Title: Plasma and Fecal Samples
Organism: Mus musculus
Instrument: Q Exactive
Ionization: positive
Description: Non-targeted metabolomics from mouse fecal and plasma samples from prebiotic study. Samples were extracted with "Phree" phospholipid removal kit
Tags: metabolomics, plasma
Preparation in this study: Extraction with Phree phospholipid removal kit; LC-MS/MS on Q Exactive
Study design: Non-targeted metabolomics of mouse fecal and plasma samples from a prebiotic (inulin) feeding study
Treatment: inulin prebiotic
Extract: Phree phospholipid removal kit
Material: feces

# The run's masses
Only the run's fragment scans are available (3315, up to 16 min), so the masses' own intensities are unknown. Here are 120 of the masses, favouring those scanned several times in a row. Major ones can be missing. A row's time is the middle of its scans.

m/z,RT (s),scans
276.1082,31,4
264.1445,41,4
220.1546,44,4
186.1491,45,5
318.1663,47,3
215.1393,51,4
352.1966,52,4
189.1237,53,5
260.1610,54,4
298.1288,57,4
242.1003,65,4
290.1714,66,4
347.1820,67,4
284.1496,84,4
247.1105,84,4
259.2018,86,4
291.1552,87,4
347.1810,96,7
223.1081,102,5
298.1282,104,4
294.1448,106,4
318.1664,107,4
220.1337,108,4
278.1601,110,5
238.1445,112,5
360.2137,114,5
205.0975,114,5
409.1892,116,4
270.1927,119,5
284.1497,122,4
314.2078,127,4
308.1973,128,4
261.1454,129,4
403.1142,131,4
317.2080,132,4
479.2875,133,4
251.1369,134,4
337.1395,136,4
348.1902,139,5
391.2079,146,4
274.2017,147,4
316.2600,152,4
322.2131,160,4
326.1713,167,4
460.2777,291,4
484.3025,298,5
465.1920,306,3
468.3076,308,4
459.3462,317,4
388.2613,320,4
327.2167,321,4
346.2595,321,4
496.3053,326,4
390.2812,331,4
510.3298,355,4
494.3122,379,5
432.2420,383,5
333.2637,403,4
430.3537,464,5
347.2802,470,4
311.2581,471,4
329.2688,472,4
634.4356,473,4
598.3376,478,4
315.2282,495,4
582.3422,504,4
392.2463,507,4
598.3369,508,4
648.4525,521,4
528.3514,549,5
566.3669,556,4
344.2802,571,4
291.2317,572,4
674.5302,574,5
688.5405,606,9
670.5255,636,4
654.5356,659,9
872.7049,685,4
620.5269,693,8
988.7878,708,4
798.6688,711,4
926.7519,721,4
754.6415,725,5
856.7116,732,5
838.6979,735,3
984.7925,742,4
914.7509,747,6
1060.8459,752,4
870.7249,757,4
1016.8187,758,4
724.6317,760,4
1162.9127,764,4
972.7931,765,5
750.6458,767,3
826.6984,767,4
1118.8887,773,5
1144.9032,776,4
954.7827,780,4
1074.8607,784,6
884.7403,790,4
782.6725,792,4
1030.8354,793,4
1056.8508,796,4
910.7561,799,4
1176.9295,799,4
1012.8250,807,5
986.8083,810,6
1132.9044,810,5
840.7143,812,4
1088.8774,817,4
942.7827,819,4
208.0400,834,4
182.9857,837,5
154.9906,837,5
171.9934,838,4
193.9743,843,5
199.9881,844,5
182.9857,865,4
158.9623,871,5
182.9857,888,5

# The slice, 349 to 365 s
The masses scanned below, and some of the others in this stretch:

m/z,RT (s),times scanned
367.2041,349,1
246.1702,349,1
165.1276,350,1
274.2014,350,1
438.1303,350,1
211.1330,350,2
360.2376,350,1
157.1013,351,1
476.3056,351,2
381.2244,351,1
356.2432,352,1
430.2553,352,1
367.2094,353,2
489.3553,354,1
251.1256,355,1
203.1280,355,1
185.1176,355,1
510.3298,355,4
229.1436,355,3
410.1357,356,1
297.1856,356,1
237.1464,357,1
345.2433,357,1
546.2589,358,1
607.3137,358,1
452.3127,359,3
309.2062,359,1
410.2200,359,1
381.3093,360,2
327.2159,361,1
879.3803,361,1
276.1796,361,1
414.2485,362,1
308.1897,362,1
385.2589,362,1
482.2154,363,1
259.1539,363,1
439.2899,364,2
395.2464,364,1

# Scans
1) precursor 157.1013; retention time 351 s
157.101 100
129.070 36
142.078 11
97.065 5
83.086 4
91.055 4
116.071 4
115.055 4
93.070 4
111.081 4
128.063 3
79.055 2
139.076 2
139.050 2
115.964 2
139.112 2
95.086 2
The ion is C12H13+. May be an in-source fragment.
Annotated peaks:
79.055 C6H7+
91.055 C7H7+
93.070 C7H9+
115.055 C9H7+
129.070 C10H9+
142.078 C11H10+•
157.101 C12H13+ (precursor)

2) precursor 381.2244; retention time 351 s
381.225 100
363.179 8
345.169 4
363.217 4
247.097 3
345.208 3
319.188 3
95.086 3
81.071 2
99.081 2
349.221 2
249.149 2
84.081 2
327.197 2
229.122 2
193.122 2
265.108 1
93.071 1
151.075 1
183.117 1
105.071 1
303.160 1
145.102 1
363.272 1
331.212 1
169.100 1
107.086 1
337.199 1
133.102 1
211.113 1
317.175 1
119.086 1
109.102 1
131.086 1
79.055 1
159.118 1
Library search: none. No formula scored well. Fragments with one fitting formula: 159.118 C12H15+, 145.102 C11H13+, 133.102 C10H13+, 131.086 C10H11+, 119.086 C9H11+, 109.102 C8H13+, 107.086 C8H11+, 105.071 C8H9+, 99.081 C6H11O+, 95.086 C7H11+, 93.071 C7H9+, 84.081 C5H10N+, 81.071 C6H9+.

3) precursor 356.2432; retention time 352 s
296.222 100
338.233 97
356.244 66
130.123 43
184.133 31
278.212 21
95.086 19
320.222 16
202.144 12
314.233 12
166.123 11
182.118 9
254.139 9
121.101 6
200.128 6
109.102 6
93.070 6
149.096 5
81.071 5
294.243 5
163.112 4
The ion is C19H34NO5+.
Annotated peaks:
81.071 C6H9+
93.070 C7H9+
95.086 C7H11+
109.102 C8H13+
121.101 C9H13+
130.123 C7H16NO+
149.096 C10H13O+
163.112 C11H15O+
166.123 C10H16NO+
182.118 C10H16NO2+
184.133 C10H18NO2+
200.128 C10H18NO3+
202.144 C10H20NO3+
254.139 C13H20NO4+
278.212 C17H28NO2+
294.243 C18H32NO2+
296.222 C17H30NO3+
314.233 C17H32NO4+
320.222 C19H30NO3+
338.233 C19H32NO4+
356.244 C19H34NO5+ (precursor)

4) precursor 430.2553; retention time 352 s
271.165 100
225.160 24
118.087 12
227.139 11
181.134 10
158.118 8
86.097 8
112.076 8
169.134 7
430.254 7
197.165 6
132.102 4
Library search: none. Ranked ion formulas (unconfirmed): C20H36N3O7+ 0.60. The first would be C20H35N3O7 as [M+H]+. Under C20H36N3O7+: assigned ions: 271.165 C13H23N2O4+, 227.139 C11H19N2O3+, 225.160 C12H21N2O2+, 197.165 C11H21N2O+, 181.134 C10H17N2O+, 169.134 C9H17N2O+, 158.118 C8H16NO2+, 132.102 C6H14NO2+, 118.087 C5H12NO2+, 112.076 C6H10NO+, 86.097 C5H12N+.

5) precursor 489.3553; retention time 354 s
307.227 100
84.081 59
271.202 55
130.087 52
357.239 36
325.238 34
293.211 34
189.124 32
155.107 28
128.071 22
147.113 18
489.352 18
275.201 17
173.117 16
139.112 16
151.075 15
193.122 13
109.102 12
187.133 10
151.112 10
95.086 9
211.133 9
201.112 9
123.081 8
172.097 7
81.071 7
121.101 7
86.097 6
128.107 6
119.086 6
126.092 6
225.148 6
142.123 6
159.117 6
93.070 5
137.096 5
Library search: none. Ranked ion formulas (unconfirmed): C26H45N6O3+ 0.12. Fragments with one fitting formula: 172.097 C8H14NO3+, 159.117 C12H15+, 151.112 C10H15O+, 147.113 C6H15N2O2+, 142.123 C8H16NO+, 139.112 C9H15O+, 137.096 C9H13O+, 130.087 C6H12NO2+, 128.107 C7H14NO+, 128.071 C6H10NO2+, 126.092 C7H12NO+, 123.081 C8H11O+, 121.101 C9H13+, 119.086 C9H11+, 109.102 C8H13+, 95.086 C7H11+, 93.070 C7H9+, 86.097 C5H12N+, 84.081 C5H10N+, 81.071 C6H9+.

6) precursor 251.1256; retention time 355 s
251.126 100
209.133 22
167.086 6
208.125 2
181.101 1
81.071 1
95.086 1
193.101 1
The ion is C12H20NaO4+. Another ion of the same compound would help confirm this.

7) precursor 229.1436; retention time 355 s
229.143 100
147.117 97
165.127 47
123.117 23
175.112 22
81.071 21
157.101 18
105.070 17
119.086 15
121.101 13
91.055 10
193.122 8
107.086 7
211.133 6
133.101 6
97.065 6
Level 3: C12H20O4 | [M+H]+ | FA 12:2;O2 or isomer. Compound class: fatty acid.
Annotated peaks:
81.071 C6H9+
91.055 C7H7+
97.065 C6H9O+
105.070 C8H9+
107.086 C8H11+
119.086 C9H11+
121.101 C9H13+
123.117 C9H15+
133.101 C10H13+
147.117 C11H15+
157.101 C12H13+
165.127 C11H17O+
175.112 C12H15O+
193.122 C12H17O2+
229.143 C12H21O4+ (precursor)

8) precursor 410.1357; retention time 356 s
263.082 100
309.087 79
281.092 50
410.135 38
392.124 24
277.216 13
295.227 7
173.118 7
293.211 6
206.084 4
Ion C21H20N3O6+, likely [M+H]+ of C21H19N3O6; structure open.
Annotated peaks:
263.082 C16H11N2O2+
281.092 C16H13N2O3+
309.087 C17H13N2O4+
392.124 C21H18N3O5+
410.135 C21H20N3O6+ (precursor)
Structure candidates for C21H19N3O6 [M+H]+, most likely first:
CC(O)C(NC(=O)c1cc2c([nH]c3ccccc32)c(-c2ccc(CO)o2)n1)C(=O)O (in silico): 15%
none of these: 85%

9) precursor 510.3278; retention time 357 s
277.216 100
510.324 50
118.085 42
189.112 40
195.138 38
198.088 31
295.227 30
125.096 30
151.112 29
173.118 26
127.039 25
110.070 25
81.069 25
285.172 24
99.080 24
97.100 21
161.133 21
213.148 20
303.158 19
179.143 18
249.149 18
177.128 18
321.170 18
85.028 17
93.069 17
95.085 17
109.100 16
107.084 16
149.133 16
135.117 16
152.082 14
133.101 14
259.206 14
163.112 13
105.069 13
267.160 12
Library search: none. No formula scored well. Fragments with one fitting formula: 173.118 C9H17O3+, 161.133 C12H17+, 152.082 C7H10N3O+, 151.112 C10H15O+, 149.133 C11H17+, 135.117 C10H15+, 133.101 C10H13+, 127.039 C6H7O3+, 125.096 C8H13O+.

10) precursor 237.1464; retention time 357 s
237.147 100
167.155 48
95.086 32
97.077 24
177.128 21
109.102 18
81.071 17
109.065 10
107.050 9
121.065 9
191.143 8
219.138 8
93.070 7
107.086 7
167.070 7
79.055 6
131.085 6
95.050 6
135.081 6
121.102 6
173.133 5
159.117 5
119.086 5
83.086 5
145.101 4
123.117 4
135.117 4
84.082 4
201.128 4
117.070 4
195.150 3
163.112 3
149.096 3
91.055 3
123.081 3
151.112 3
Ion C12H22NaO3+, likely [M+Na]+ of C12H22O3; structure open. Another ion of the same compound would help confirm this.
Annotated peaks:
79.055 C6H7+
81.071 C6H9+
83.086 C6H11+
91.055 C7H7+
93.070 C7H9+
95.050 C6H7O+
95.086 C7H11+
107.050 C7H7O+
107.086 C8H11+
109.065 C7H9O+
109.102 C8H13+
117.070 C9H9+
119.086 C9H11+
121.065 C8H9O+
121.102 C9H13+
123.081 C8H11O+
123.117 C9H15+
131.085 C10H11+
135.081 C9H11O+
135.117 C10H15+
145.101 C11H13+
149.096 C10H13O+
151.112 C10H15O+
159.117 C12H15+
163.112 C11H15O+
177.128 C12H17O+
237.147 C12H22NaO3+ (precursor)

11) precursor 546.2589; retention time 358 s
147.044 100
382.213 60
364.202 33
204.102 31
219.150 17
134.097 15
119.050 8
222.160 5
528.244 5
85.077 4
Ion C31H36N3O6+, likely [M+H]+ of C31H35N3O6; structure open.
Annotated peaks:
85.077 C4H9N2+
119.050 C8H7O+
134.097 C9H12N+
147.044 C9H7O2+
204.102 C12H14NO2+
219.150 C13H19N2O+
222.160 C12H20N3O+
364.202 C22H26N3O2+
382.213 C22H28N3O3+

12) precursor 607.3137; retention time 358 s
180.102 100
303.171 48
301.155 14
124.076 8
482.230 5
Ion C33H43N4O7+, likely [M+H]+ of C33H42N4O7; structure open.
Annotated peaks:
124.076 C7H10NO+
180.102 C10H14NO2+
301.155 C17H21N2O3+
303.171 C17H23N2O3+
482.230 C26H32N3O6+

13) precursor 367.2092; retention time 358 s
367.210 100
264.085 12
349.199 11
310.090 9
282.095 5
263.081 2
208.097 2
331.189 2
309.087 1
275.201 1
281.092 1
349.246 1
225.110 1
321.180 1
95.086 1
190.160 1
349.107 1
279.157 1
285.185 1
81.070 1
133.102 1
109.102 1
Tentative composition C18H32NaO6+.

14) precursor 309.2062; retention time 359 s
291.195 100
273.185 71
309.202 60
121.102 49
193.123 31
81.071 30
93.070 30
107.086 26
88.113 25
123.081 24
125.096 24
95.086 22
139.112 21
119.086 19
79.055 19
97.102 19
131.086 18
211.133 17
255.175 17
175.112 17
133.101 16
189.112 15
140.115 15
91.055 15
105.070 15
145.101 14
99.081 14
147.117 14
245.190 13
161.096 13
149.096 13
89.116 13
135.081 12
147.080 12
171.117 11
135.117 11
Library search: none. No formula scored well. Losses from the precursor: H2O to 291.195, 2 H2O to 273.185, 3 H2O to 255.175, CH2O2 + H2O to 245.190. Fragments with one fitting formula: 149.096 C10H13O+, 147.117 C11H15+, 145.101 C11H13+, 139.112 C9H15O+, 135.117 C10H15+, 135.081 C9H11O+, 133.101 C10H13+, 131.086 C10H11+, 125.096 C8H13O+, 123.081 C8H11O+, 121.102 C9H13+, 119.086 C9H11+, 107.086 C8H11+, 105.070 C8H9+, 99.081 C6H11O+, 97.102 C7H13+, 95.086 C7H11+, 93.070 C7H9+, 91.055 C7H7+, 88.113 C5H14N+, 81.071 C6H9+, 79.055 C6H7+.

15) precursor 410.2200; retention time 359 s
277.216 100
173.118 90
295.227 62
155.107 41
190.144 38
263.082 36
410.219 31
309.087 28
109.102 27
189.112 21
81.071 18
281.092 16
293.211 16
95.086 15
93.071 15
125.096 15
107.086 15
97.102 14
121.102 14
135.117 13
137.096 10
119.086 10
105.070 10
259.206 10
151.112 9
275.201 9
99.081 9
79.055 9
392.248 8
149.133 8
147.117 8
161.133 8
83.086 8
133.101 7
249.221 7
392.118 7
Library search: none. No formula scored well. Fragments with one fitting formula: 173.118 C9H17O3+, 161.133 C12H17+, 155.107 C9H15O2+, 149.133 C11H17+, 147.117 C11H15+, 137.096 C9H13O+, 135.117 C10H15+, 133.101 C10H13+, 125.096 C8H13O+, 121.102 C9H13+, 119.086 C9H11+, 109.102 C8H13+, 107.086 C8H11+, 105.070 C8H9+, 99.081 C6H11O+, 97.102 C7H13+, 95.086 C7H11+, 93.071 C7H9+, 83.086 C6H11+, 81.071 C6H9+, 79.055 C6H7+.

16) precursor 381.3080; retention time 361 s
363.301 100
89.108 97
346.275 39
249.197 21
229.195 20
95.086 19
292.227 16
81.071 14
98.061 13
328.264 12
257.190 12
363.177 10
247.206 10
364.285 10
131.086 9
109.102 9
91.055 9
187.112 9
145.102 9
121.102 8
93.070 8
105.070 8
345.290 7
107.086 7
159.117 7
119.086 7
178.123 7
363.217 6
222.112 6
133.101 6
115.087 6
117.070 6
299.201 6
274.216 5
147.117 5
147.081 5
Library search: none. No formula scored well. Fragments with one fitting formula: 159.117 C12H15+, 147.117 C11H15+, 145.102 C11H13+, 133.101 C10H13+, 131.086 C10H11+, 121.102 C9H13+, 119.086 C9H11+, 117.070 C9H9+, 115.087 C5H11N2O+, 109.102 C8H13+, 107.086 C8H11+, 105.070 C8H9+, 98.061 C5H8NO+, 95.086 C7H11+, 93.070 C7H9+, 91.055 C7H7+, 89.108 C4H13N2+, 81.071 C6H9+.

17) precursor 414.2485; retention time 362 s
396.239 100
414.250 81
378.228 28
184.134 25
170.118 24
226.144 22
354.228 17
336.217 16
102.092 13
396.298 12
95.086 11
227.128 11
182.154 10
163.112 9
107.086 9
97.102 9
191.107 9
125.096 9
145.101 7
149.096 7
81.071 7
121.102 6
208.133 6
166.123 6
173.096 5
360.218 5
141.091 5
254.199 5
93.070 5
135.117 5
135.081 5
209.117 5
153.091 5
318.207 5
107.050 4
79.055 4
Ion C21H36NO7+, likely [M+H]+ of C21H35NO7; structure open. This scan alone may not settle the call.
Annotated peaks:
79.055 C6H7+
81.071 C6H9+
93.070 C7H9+
95.086 C7H11+
97.102 C7H13+
102.092 C5H12NO+
107.050 C7H7O+
107.086 C8H11+
121.102 C9H13+
125.096 C8H13O+
135.081 C9H11O+
135.117 C10H15+
141.091 C8H13O2+
145.101 C11H13+
149.096 C10H13O+
153.091 C9H13O2+
163.112 C11H15O+
166.123 C10H16NO+
170.118 C9H16NO2+
173.096 C12H13O+
182.154 C11H20NO+
184.134 C10H18NO2+
191.107 C12H15O2+
208.133 C12H18NO2+
209.117 C12H17O3+
226.144 C12H20NO3+
227.128 C12H19O4+
318.207 C19H28NO3+
336.217 C19H30NO4+
354.228 C19H32NO5+
360.218 C21H30NO4+
378.228 C21H32NO5+
396.239 C21H34NO6+
414.250 C21H36NO7+ (precursor)

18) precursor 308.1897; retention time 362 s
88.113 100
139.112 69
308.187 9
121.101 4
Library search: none. Ranked ion formulas (unconfirmed): C14H30NO4S+ 0.83. The first would be C14H29NO4S as [M+H]+. Under C14H30NO4S+: peaks explained: 139.112 C9H15O+, 121.101 C9H13+, 88.113 C5H14N+.

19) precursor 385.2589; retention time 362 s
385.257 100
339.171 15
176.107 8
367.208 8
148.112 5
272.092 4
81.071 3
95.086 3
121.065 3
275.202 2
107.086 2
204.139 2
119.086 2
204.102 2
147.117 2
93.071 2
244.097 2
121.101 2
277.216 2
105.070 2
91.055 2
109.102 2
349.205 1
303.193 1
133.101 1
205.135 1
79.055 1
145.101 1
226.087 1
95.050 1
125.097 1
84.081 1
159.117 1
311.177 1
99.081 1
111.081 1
Tentative composition C21H37O6+. The call may need more than this one scan.

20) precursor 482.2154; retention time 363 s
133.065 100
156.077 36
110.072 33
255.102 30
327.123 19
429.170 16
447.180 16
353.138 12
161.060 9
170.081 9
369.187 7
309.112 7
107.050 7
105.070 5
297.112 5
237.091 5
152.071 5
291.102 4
Ion C27H32NO7+, likely [M+NH4]+ of C27H28O7; structure open.
Annotated peaks:
105.070 C8H9+
107.050 C7H7O+
133.065 C9H9O+
152.071 C8H10NO2+
161.060 C10H9O2+
170.081 C8H12NO3+
237.091 C16H13O2+
255.102 C16H15O3+
291.102 C19H15O3+
297.112 C18H17O4+
309.112 C19H17O4+
327.123 C19H19O5+
353.138 C21H21O5+
369.187 C26H25O2+
429.170 C27H25O5+
447.180 C27H27O6+

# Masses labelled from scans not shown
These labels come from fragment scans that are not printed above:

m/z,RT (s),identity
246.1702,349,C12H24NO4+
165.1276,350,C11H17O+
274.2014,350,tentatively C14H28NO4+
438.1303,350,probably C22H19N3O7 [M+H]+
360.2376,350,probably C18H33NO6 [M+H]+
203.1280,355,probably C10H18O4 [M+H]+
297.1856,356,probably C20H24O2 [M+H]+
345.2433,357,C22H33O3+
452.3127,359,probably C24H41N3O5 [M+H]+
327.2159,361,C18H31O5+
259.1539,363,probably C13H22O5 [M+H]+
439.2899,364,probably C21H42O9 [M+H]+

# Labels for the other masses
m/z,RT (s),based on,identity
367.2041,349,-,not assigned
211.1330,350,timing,probably [M+H-H2O]+ of the molecule that gives 229.1436 (tentatively FA 12:2;O2 or an isomer)
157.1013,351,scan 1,C12H13+
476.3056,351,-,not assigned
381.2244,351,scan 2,not assigned
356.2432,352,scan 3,C19H34NO5+
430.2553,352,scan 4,not assigned
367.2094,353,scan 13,tentatively C18H32NaO6+
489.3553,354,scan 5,not assigned
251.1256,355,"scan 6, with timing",probably [M+Na]+ of the molecule that gives 229.1436 (tentatively FA 12:2;O2 or an isomer)
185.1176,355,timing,probably [M+H-H2O]+ of the molecule that gives 203.1280 (C10H18O4)
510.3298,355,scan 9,not assigned
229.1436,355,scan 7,"tentatively FA 12:2;O2 or an isomer, C12H20O4 [M+H]+"
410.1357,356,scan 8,probably C21H19N3O6 [M+H]+
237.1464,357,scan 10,probably C12H22O3 [M+Na]+
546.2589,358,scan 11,probably C31H35N3O6 [M+H]+
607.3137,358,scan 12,probably C33H42N4O7 [M+H]+
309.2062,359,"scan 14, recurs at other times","not assigned (perhaps background, or a peak's tail)"
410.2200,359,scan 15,not assigned
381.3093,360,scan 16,not assigned
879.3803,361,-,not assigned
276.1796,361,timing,probably [M+NH4]+ of the molecule that gives 259.1539 (C13H22O5)
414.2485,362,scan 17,probably C21H35NO7 [M+H]+
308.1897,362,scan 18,not assigned
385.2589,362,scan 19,tentatively C21H37O6+
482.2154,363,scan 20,probably C27H28O7 [M+NH4]+
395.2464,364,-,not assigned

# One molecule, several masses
- At 355 s, 2 masses probably come from one molecule, C10H18O4: 203.1280 [M+H]+ and 185.1176 [M+H-H2O]+.
- At 355 s, 3 masses probably come from one molecule, tentatively FA 12:2;O2 or an isomer (C12H20O4): 229.1436 [M+H]+, 251.1256 [M+Na]+ and 211.1330 [M+H-H2O]+.
- At 363 s, 2 masses probably come from one molecule, C13H22O5: 259.1539 [M+H]+ and 276.1796 [M+NH4]+.